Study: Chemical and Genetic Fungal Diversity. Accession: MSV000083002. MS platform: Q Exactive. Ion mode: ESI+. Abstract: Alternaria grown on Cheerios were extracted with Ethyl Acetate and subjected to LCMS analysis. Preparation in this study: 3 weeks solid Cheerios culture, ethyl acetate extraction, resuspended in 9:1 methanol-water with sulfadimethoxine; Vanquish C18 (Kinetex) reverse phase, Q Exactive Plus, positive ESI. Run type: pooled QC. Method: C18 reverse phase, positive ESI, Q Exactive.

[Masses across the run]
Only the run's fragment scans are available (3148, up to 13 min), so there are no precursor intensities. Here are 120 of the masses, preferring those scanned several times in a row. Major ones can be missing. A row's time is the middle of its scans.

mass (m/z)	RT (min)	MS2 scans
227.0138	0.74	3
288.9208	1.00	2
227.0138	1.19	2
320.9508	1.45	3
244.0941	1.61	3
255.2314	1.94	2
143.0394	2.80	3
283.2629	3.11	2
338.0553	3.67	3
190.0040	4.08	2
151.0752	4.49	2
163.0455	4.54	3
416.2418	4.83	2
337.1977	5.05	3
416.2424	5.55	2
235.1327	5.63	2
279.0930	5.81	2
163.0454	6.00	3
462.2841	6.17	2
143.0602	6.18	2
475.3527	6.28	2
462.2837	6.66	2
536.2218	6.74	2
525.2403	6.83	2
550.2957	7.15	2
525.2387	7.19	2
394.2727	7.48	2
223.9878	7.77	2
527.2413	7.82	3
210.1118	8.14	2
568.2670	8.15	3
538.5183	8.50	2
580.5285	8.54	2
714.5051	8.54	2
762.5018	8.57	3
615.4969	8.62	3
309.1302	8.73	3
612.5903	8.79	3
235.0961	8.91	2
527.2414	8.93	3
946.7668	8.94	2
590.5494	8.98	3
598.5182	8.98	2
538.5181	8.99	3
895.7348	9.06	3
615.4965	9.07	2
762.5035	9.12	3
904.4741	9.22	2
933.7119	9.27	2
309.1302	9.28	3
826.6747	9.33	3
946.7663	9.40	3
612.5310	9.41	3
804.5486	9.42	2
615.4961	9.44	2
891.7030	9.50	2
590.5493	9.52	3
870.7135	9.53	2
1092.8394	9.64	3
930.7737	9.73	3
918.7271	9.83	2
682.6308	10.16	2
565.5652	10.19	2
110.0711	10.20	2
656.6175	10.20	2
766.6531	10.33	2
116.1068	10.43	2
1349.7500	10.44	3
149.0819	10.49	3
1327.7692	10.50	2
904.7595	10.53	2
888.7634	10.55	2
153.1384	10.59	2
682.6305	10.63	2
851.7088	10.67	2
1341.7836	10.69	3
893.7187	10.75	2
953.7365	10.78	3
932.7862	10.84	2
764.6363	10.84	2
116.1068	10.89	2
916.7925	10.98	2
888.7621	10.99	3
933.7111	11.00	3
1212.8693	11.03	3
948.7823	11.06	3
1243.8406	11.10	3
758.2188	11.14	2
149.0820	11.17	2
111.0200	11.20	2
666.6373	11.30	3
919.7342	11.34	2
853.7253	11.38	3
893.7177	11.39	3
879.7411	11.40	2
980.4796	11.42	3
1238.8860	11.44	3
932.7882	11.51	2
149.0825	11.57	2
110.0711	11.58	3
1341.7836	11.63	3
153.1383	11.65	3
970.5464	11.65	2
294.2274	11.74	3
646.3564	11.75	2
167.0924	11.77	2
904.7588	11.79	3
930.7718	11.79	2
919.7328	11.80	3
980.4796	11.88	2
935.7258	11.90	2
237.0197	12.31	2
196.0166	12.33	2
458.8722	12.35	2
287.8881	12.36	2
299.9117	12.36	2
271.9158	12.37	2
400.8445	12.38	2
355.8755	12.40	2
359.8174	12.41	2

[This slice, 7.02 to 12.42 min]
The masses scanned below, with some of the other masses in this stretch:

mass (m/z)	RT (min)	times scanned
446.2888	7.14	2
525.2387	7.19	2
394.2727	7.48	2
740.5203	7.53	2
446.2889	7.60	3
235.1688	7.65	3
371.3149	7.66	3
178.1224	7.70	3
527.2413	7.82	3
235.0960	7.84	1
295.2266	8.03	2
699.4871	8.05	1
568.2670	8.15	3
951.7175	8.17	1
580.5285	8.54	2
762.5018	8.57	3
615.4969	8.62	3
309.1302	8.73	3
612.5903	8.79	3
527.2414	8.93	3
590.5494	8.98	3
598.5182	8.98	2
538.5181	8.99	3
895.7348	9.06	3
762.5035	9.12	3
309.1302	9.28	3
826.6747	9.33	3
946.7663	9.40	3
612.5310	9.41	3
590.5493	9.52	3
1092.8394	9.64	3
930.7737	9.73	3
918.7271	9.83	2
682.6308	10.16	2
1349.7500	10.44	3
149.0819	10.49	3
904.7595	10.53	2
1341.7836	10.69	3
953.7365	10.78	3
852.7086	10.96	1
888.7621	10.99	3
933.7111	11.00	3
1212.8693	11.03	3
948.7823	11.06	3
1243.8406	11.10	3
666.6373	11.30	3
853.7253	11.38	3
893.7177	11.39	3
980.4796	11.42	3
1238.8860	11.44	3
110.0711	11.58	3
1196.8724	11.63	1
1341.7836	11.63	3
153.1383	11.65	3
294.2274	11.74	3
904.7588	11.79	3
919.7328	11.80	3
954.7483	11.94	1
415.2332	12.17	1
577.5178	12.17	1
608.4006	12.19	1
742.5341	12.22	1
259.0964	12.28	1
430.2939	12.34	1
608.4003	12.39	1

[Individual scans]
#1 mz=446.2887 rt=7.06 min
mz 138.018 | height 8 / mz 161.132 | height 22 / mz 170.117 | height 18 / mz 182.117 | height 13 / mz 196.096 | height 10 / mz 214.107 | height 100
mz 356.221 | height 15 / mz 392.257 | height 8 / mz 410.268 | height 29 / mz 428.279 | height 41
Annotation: Level 3: related to the [M+H]+ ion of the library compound, CCC(C)c1c(O)c(C(=O)C2C3C(C)CC(C)CC3C=CC2C2(C)OC2C)c(O)n1C, with +O (+15.9949 Da). (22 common, 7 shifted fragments) Likely C26H39NO5, observed as [M+H]+. Reads as an extra oxygen (hydroxylated or oxidized form). The formula is firmer than the structure.
Peaks:
  428.279 C26H38NO4+ (loss of H2O)
  410.268 C26H36NO3+ (loss of 2 H2O)
  356.221 C22H30NO3+ (loss of C4H10O2)
  214.107 C10H16NO4+
  196.096 C10H14NO3+
  182.117 C10H16NO2+
  170.117 C9H16NO2+
  161.132 C12H17+

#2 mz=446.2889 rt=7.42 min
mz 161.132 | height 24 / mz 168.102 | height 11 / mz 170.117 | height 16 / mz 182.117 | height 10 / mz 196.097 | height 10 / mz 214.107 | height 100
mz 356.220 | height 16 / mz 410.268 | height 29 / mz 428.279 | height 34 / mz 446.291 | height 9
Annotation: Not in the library, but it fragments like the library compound (CCC(C)c1c(O)c(C(=O)C2C3C(C)CC(C)CC3C=CC2C2(C)OC2C)c(O)n1C) offset by +15.9949 = +O. 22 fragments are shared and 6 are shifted. That gives C26H39NO5 ([M+H]+). Treat the relationship as a lead only.
Peaks:
  446.291 precursor
  428.279 C26H38NO4+ (loss of H2O)
  410.268 C26H36NO3+ (loss of 2 H2O)
  356.220 C22H30NO3+ (loss of C4H10O2)
  214.107 C10H16NO4+
  196.097 C10H14NO3+
  182.117 C10H16NO2+
  170.117 C9H16NO2+
  168.102 C9H14NO2+
  161.132 C12H17+

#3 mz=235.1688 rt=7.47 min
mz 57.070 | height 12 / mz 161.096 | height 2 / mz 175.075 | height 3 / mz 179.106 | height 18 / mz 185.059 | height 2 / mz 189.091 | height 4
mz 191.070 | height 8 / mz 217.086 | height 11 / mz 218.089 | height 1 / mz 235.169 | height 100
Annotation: C15H23O2+; most likely C15H22O2 as [M+H]+. No structure assigned. Estimated probability 0.96.
Peaks:
  235.169 precursor
  179.106 C11H15O2+ (loss of C4H8)
  161.096 C11H13O+ (loss of C4H10O)
  57.070 C4H9+
Structure candidates for C15H22O2 [M+H]+, most likely first:
  3,5-Ditert-butyl-4-hydroxybenzaldehyde, CC(C)(C)c1cc(C=O)cc(C(C)(C)C)c1O: 38%
  3,5-Di-tert-butylsalicylaldehyde, CC(C)(C)c1cc(C=O)c(O)c(C(C)(C)C)c1: 19%
  3,5-Di-tert-butylbenzoic acid, CC(C)(C)c1cc(C(=O)O)cc(C(C)(C)C)c1: 4%
  other: 39%

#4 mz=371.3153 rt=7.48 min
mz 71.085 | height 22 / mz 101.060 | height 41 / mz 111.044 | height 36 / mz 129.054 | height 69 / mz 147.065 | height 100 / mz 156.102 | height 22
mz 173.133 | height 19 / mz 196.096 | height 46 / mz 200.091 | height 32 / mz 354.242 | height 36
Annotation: Composition C22H43O4+; not identified further. Estimated probability 0.97.
Peaks:
  173.133 C13H17+
  147.065 C6H11O4+
  129.054 C6H9O3+
  111.044 C6H7O2+
  101.060 C5H9O2+
  71.085 C5H11+

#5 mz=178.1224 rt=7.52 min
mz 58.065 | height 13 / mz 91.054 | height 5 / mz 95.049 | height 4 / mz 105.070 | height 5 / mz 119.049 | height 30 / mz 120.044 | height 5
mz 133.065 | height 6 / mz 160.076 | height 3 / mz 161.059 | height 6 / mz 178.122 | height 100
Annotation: Composition C11H16NO+; not identified further. Estimated probability 0.96.
Peaks:
  178.122 precursor
  133.065 C9H9O+ (loss of C2H7N)
  120.044 C7H6NO+ (loss of C4H10)
  119.049 C8H7O+ (loss of C3H9N)
  105.070 C8H9+ (loss of C3H7NO)
  95.049 C6H7O+ (loss of C5H9N)
  91.054 C7H7+ (loss of C4H9NO)
  58.065 C3H8N+
Structure candidates for C11H16NO [M]+, most likely first:
  (2-formylphenyl)methyl-trimethylazanium, C[N+](C)(C)Cc1ccccc1C=O: 25%
  trimethyl(phenacyl)azanium, C[N+](C)(C)CC(=O)c1ccccc1: 4%
  (3-formylphenyl)methyl-trimethylazanium, C[N+](C)(C)Cc1cccc(C=O)c1: 3%
  other: 68%

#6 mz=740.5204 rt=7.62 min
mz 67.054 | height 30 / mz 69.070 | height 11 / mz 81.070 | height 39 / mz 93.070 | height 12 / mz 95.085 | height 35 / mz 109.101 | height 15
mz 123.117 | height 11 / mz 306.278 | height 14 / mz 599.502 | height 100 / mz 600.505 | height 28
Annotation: [M+H]+ of PE 36:4, C41H74NO8P (rule-based lipid annotation).
Peaks:
  599.502 C39H67O4+
  306.278 C20H36NO+
  123.117 C9H15+
  109.101 C8H13+
  95.085 C7H11+
  93.070 C7H9+
  81.070 C6H9+
  69.070 C5H9+
  67.054 C5H7+

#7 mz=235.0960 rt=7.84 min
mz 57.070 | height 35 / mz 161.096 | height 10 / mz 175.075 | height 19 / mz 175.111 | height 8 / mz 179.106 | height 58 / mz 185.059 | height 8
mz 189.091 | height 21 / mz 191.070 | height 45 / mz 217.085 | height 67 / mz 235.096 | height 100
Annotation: Composition C13H15O4+; not identified further. Estimated probability 1.00.
Peaks:
  235.096 precursor
  217.085 C13H13O3+ (loss of H2O)
  191.070 C11H11O3+ (loss of C2H4O)
  189.091 C12H13O2+ (loss of CH2O2)
  185.059 C12H9O2+
  179.106 C11H15O2+ (loss of C2O2)
  175.075 C11H11O2+ (loss of C2H4O2)
  161.096 C11H13O+ (loss of C2H2O3)
  57.070 C4H9+

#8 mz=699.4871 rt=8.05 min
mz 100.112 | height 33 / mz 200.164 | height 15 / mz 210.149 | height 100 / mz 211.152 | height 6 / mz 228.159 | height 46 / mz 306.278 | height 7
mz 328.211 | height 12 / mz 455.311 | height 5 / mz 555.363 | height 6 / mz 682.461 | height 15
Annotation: Neutral formula C36H63N3O9 ([M+NH4]+); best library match Enniatin A, SMILES CCC(C)C1C(=O)OC(C(C)C)C(=O)N(C)C(C(C)CC)C(=O)OC(C(C)C)C(=O)N(C)C(C(C)CC)C(=O)OC(C(C)C)C(=O)N1C. Isomers are not excluded. Belongs to Organic acids and derivatives > Peptidomimetics.
Peaks:
  682.461 C36H64N3O9+ (loss of NH3)
  555.363 C29H51N2O8+
  455.311 C24H43N2O6+
  328.211 C17H30NO5+
  228.159 C12H22NO3+
  210.149 C12H20NO2+
  200.164 C11H22NO2+
  100.112 C6H14N+

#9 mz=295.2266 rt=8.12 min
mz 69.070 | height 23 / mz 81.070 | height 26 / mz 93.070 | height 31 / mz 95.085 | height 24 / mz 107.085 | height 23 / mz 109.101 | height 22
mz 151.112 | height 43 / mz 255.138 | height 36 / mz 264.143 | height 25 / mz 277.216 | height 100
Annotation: C18H31O3+; most likely C18H30O3 as [M+H]+. No structure assigned. Estimated probability 0.91.
Peaks:
  277.216 C18H29O2+ (loss of H2O)
  151.112 C10H15O+
  109.101 C8H13+
  107.085 C8H11+
  95.085 C7H11+
  93.070 C7H9+
  81.070 C6H9+
  69.070 C5H9+

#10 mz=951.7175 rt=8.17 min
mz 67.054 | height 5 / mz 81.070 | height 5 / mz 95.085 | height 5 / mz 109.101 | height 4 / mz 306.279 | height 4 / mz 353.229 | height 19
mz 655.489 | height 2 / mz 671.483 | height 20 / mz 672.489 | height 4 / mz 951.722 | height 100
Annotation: Low-mass fragments fit 109.101 C8H13+, 95.085 C7H11+, 81.070 C6H9+, 67.054 C5H7+. Formula: undetermined. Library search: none.

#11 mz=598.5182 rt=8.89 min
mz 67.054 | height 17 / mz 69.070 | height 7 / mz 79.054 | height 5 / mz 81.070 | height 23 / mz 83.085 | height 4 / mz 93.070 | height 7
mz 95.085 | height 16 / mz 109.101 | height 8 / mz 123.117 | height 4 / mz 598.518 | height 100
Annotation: Ion formula probably C39H68NO3+. Estimated probability 0.53.
Peaks:
  598.518 precursor
  123.117 C9H15+
  109.101 C8H13+
  95.085 C7H11+
  93.070 C7H9+
  83.085 C6H11+
  81.070 C6H9+
  79.054 C6H7+
  69.070 C5H9+
  67.054 C5H7+

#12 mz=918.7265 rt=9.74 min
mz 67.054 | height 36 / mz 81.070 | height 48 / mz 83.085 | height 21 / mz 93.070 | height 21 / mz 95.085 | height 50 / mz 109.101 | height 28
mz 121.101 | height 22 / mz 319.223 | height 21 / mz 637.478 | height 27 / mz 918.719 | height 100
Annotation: Low-mass fragments fit 121.101 C9H13+, 109.101 C8H13+, 95.085 C7H11+, 93.070 C7H9+, 83.085 C6H11+, 81.070 C6H9+, 67.054 C5H7+. Formula: undetermined. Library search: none.

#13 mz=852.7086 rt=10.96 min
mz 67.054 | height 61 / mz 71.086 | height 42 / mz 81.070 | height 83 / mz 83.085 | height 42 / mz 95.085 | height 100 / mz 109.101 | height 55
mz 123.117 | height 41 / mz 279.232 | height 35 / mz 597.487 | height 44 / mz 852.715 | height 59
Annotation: Low-mass fragments fit 123.117 C9H15+, 109.101 C8H13+, 95.085 C7H11+, 83.085 C6H11+, 81.070 C6H9+, 71.086 C5H11+, 67.054 C5H7+. Formula: undetermined. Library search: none. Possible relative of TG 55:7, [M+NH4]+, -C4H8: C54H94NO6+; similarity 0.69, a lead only.

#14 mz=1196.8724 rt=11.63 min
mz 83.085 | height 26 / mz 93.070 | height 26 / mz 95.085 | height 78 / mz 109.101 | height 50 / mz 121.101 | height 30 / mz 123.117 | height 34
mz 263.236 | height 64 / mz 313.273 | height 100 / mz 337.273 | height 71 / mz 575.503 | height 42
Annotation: Low-mass fragments fit 123.117 C9H15+, 121.101 C9H13+, 109.101 C8H13+, 95.085 C7H11+, 93.070 C7H9+, 83.085 C6H11+. Formula: undetermined. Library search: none.

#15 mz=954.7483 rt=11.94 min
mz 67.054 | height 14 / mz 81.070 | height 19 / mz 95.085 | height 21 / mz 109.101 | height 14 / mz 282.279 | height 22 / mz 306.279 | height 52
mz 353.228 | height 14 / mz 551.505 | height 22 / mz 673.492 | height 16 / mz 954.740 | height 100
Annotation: Low-mass fragments fit 109.101 C8H13+, 95.085 C7H11+, 81.070 C6H9+, 67.054 C5H7+. Formula: undetermined. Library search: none.

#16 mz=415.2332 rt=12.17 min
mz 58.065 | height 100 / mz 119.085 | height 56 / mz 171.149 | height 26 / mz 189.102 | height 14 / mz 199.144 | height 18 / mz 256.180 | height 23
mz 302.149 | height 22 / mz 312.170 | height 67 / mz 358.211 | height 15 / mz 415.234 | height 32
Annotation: C22H30N4O4, [M+H]+: Tentoxin or an isomer (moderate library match). CC(C)CC1NC(=O)C(C)N(C)C(=O)CNC(=O)C(=Cc2ccccc2)N(C)C1=O. Compound class: Organic acids and derivatives > Carboxylic acids and derivatives.
Peaks:
  415.234 precursor
  358.211 C20H28N3O3+ (loss of C2H3NO)
  312.170 C18H22N3O2+
  302.149 C16H20N3O3+
  256.180 C16H22N3+
  199.144 C10H19N2O2+
  189.102 C11H13N2O+
  171.149 C9H19N2O+
  58.065 C3H8N+

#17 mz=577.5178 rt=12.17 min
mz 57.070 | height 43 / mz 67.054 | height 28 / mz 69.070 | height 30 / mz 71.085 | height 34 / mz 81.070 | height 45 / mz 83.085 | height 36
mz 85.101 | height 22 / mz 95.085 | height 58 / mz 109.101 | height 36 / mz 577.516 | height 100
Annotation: Ion formula probably C37H69O4+.
Peaks:
  577.516 precursor
  109.101 C8H13+
  95.085 C7H11+
  85.101 C6H13+
  83.085 C6H11+
  81.070 C6H9+
  71.085 C5H11+
  69.070 C5H9+
  67.054 C5H7+
  57.070 C4H9+

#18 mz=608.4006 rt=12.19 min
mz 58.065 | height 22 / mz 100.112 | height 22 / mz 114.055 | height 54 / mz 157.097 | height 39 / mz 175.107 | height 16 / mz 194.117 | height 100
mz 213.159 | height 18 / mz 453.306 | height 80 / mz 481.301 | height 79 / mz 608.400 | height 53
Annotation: C31H54N5O7+; most likely C31H53N5O7 as [M+H]+. No structure assigned. Estimated probability 1.00. Likely class: Peptidomimetics.
Peaks:
  608.400 precursor
  481.301 C24H41N4O6+
  453.306 C23H41N4O5+
  213.159 C11H21N2O2+
  194.117 C11H16NO2+
  175.107 C7H15N2O3+
  157.097 C7H13N2O2+
  114.055 C5H8NO2+
  100.112 C6H14N+
  58.065 C3H8N+
Structure candidates for C31H53N5O7 [M+H]+, most likely first:
  CCC(C)C1NC(=O)C2CCCN2C(=O)C(C(C)CC)OC(=O)CCNC(=O)C(C)N(C)C(=O)C(C(C)CC)N(C)C1=O: 7%
  CCC(C)C1N=C(O)C2CCCN2C(=O)C(CC(C)C)OC(=O)CCN=C(O)C(C)N(C)C(=O)C(C(C)CC)N(C)C1=O: 6%
  other: 87%

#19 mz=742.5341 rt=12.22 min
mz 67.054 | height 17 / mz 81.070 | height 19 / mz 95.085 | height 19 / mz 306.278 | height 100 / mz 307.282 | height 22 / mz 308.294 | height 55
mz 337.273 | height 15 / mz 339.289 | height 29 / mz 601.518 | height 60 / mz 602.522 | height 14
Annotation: Lipid: PE 36:3 (C41H76NO8P, [M+H]+).
Peaks:
  601.518 C39H69O4+
  339.289 C21H39O3+
  337.273 C21H37O3+
  308.294 C20H38NO+
  306.278 C20H36NO+
  95.085 C7H11+
  81.070 C6H9+
  67.054 C5H7+

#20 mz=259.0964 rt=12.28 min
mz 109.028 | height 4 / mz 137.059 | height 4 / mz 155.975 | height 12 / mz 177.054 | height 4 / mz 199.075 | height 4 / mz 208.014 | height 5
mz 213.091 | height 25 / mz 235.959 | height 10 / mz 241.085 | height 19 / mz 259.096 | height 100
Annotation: C15H15O4+; most likely C15H14O4 as [M+H]+. No structure assigned. Estimated probability 0.94.
Peaks:
  259.096 precursor
  241.085 C15H13O3+ (loss of H2O)
  213.091 C14H13O2+ (loss of CH2O2)
  199.075 C13H11O2+ (loss of C2H4O2)
  177.054 C10H9O3+ (loss of C5H6O)
  137.059 C8H9O2+
  109.028 C6H5O2+

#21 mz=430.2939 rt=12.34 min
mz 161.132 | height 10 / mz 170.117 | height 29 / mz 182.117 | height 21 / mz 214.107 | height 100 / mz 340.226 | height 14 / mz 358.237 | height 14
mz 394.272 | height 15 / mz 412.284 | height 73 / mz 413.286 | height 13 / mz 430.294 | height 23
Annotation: [M+H]+ of C26H39NO4; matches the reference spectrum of CCC(C)c1c(O)c(C(=O)C2C3C(C)CC(C)CC3C=CC2C2(C)OC2C)c(O)n1C.
Peaks:
  430.294 precursor
  412.284 C26H38NO3+ (loss of H2O)
  358.237 C22H32NO3+ (piece *C1C=CC2CC(C)CC(C)C2C1C(=O)c1c(O)c(C(C)CC)n(C)c1O)
  340.226 C22H30NO2+ (loss of C4H10O2)
  214.107 C10H16NO4+
  182.117 C10H16NO2+
  170.117 C9H16NO2+ (piece *c1c(O)c(C(C)CC)n(C)c1O)
  161.132 C12H17+

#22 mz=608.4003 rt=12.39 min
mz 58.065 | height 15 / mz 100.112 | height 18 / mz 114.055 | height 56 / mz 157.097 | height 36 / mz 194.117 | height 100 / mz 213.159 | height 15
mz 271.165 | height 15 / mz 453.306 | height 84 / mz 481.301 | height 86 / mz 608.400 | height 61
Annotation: C31H54N5O7+; most likely C31H53N5O7 as [M+H]+. No structure assigned. Estimated probability 1.00. Likely class: Peptidomimetics.
Peaks:
  608.400 precursor
  481.301 C24H41N4O6+
  453.306 C23H41N4O5+
  271.165 C13H23N2O4+
  213.159 C11H21N2O2+
  194.117 C11H16NO2+
  157.097 C7H13N2O2+
  114.055 C5H8NO2+
  100.112 C6H14N+
  58.065 C3H8N+
Structure candidates for C31H53N5O7 [M+H]+, most likely first:
  CCC(C)C1NC(=O)C2CCCN2C(=O)C(C(C)CC)OC(=O)CCNC(=O)C(C)N(C)C(=O)C(C(C)CC)N(C)C1=O: 7%
  CCC(C)C1N=C(O)C2CCCN2C(=O)C(CC(C)C)OC(=O)CCN=C(O)C(C)N(C)C(=O)C(C(C)CC)N(C)C1=O: 6%
  other: 87%

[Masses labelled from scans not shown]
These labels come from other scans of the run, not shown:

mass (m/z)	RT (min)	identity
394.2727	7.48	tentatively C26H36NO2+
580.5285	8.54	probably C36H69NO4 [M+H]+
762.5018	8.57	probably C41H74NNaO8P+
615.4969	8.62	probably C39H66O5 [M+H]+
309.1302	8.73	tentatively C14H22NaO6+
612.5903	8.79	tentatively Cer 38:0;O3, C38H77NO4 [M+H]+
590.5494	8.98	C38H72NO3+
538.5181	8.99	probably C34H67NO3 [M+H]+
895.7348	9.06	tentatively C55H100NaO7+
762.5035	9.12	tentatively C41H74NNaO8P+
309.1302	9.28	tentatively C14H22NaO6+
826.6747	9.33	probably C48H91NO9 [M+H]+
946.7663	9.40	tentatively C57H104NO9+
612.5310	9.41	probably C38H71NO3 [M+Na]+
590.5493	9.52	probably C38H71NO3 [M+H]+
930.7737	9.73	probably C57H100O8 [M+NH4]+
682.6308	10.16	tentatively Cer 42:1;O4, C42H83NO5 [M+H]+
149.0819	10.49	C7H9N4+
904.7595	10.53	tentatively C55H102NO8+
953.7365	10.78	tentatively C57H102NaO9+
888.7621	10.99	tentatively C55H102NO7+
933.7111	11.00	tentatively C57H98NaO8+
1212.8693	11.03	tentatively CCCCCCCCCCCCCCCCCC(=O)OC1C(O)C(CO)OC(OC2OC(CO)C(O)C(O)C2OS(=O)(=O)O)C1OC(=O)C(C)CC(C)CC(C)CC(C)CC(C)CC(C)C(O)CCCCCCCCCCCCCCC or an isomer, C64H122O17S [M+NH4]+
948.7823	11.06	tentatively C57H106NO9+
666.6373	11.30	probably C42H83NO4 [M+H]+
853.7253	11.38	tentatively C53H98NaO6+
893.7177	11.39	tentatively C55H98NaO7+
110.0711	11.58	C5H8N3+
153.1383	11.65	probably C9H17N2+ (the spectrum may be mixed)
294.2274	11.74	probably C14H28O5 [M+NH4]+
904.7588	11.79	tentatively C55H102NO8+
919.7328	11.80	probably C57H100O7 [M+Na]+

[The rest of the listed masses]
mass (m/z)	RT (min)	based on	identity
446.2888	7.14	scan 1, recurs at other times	probably C26H39NO5 [M+H]+ (perhaps background, or a peak's tail)
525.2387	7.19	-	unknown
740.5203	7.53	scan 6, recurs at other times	PE 36:4, C41H74NO8P [M+H]+ (perhaps background, or a peak's tail)
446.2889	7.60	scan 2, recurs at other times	probably C26H39NO5 [M+H]+ (perhaps background, or a peak's tail)
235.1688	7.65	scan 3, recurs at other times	probably C15H22O2 [M+H]+ (perhaps background, or a peak's tail)
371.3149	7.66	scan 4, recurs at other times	C22H43O4+ (perhaps background, or a peak's tail)
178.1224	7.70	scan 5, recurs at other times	C11H16NO+ (perhaps background, or a peak's tail)
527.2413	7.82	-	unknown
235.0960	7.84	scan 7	C13H15O4+
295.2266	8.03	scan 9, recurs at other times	probably C18H30O3 [M+H]+ (perhaps background, or a peak's tail)
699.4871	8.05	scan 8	putatively Enniatin A or an isomer, C36H63N3O9 [M+NH4]+
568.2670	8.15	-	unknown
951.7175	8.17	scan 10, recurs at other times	unknown (perhaps background, or a peak's tail)
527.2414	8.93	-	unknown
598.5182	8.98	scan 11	tentatively C39H68NO3+
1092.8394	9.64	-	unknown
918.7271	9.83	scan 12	unknown
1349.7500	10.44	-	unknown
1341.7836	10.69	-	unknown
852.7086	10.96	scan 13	unknown
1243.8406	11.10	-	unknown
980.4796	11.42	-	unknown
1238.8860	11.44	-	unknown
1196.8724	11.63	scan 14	unknown
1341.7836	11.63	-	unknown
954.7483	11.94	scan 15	unknown
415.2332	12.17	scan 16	tentatively Tentoxin or an isomer, C22H30N4O4 [M+H]+
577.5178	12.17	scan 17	tentatively C37H69O4+
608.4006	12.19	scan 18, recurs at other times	probably C31H53N5O7 [M+H]+ (perhaps background, or a peak's tail)
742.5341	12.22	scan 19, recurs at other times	PE 36:3, C41H76NO8P [M+H]+ (perhaps background, or a peak's tail)
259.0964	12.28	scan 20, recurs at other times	probably C15H14O4 [M+H]+ (perhaps background, or a peak's tail)
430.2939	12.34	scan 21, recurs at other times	putatively CCC(C)c1c(O)c(C(=O)C2C3C(C)CC(C)CC3C=CC2C2(C)OC2C)c(O)n1C, C26H39NO4 [M+H]+ (perhaps background, or a peak's tail)
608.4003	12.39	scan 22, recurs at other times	probably C31H53N5O7 [M+H]+ (perhaps background, or a peak's tail)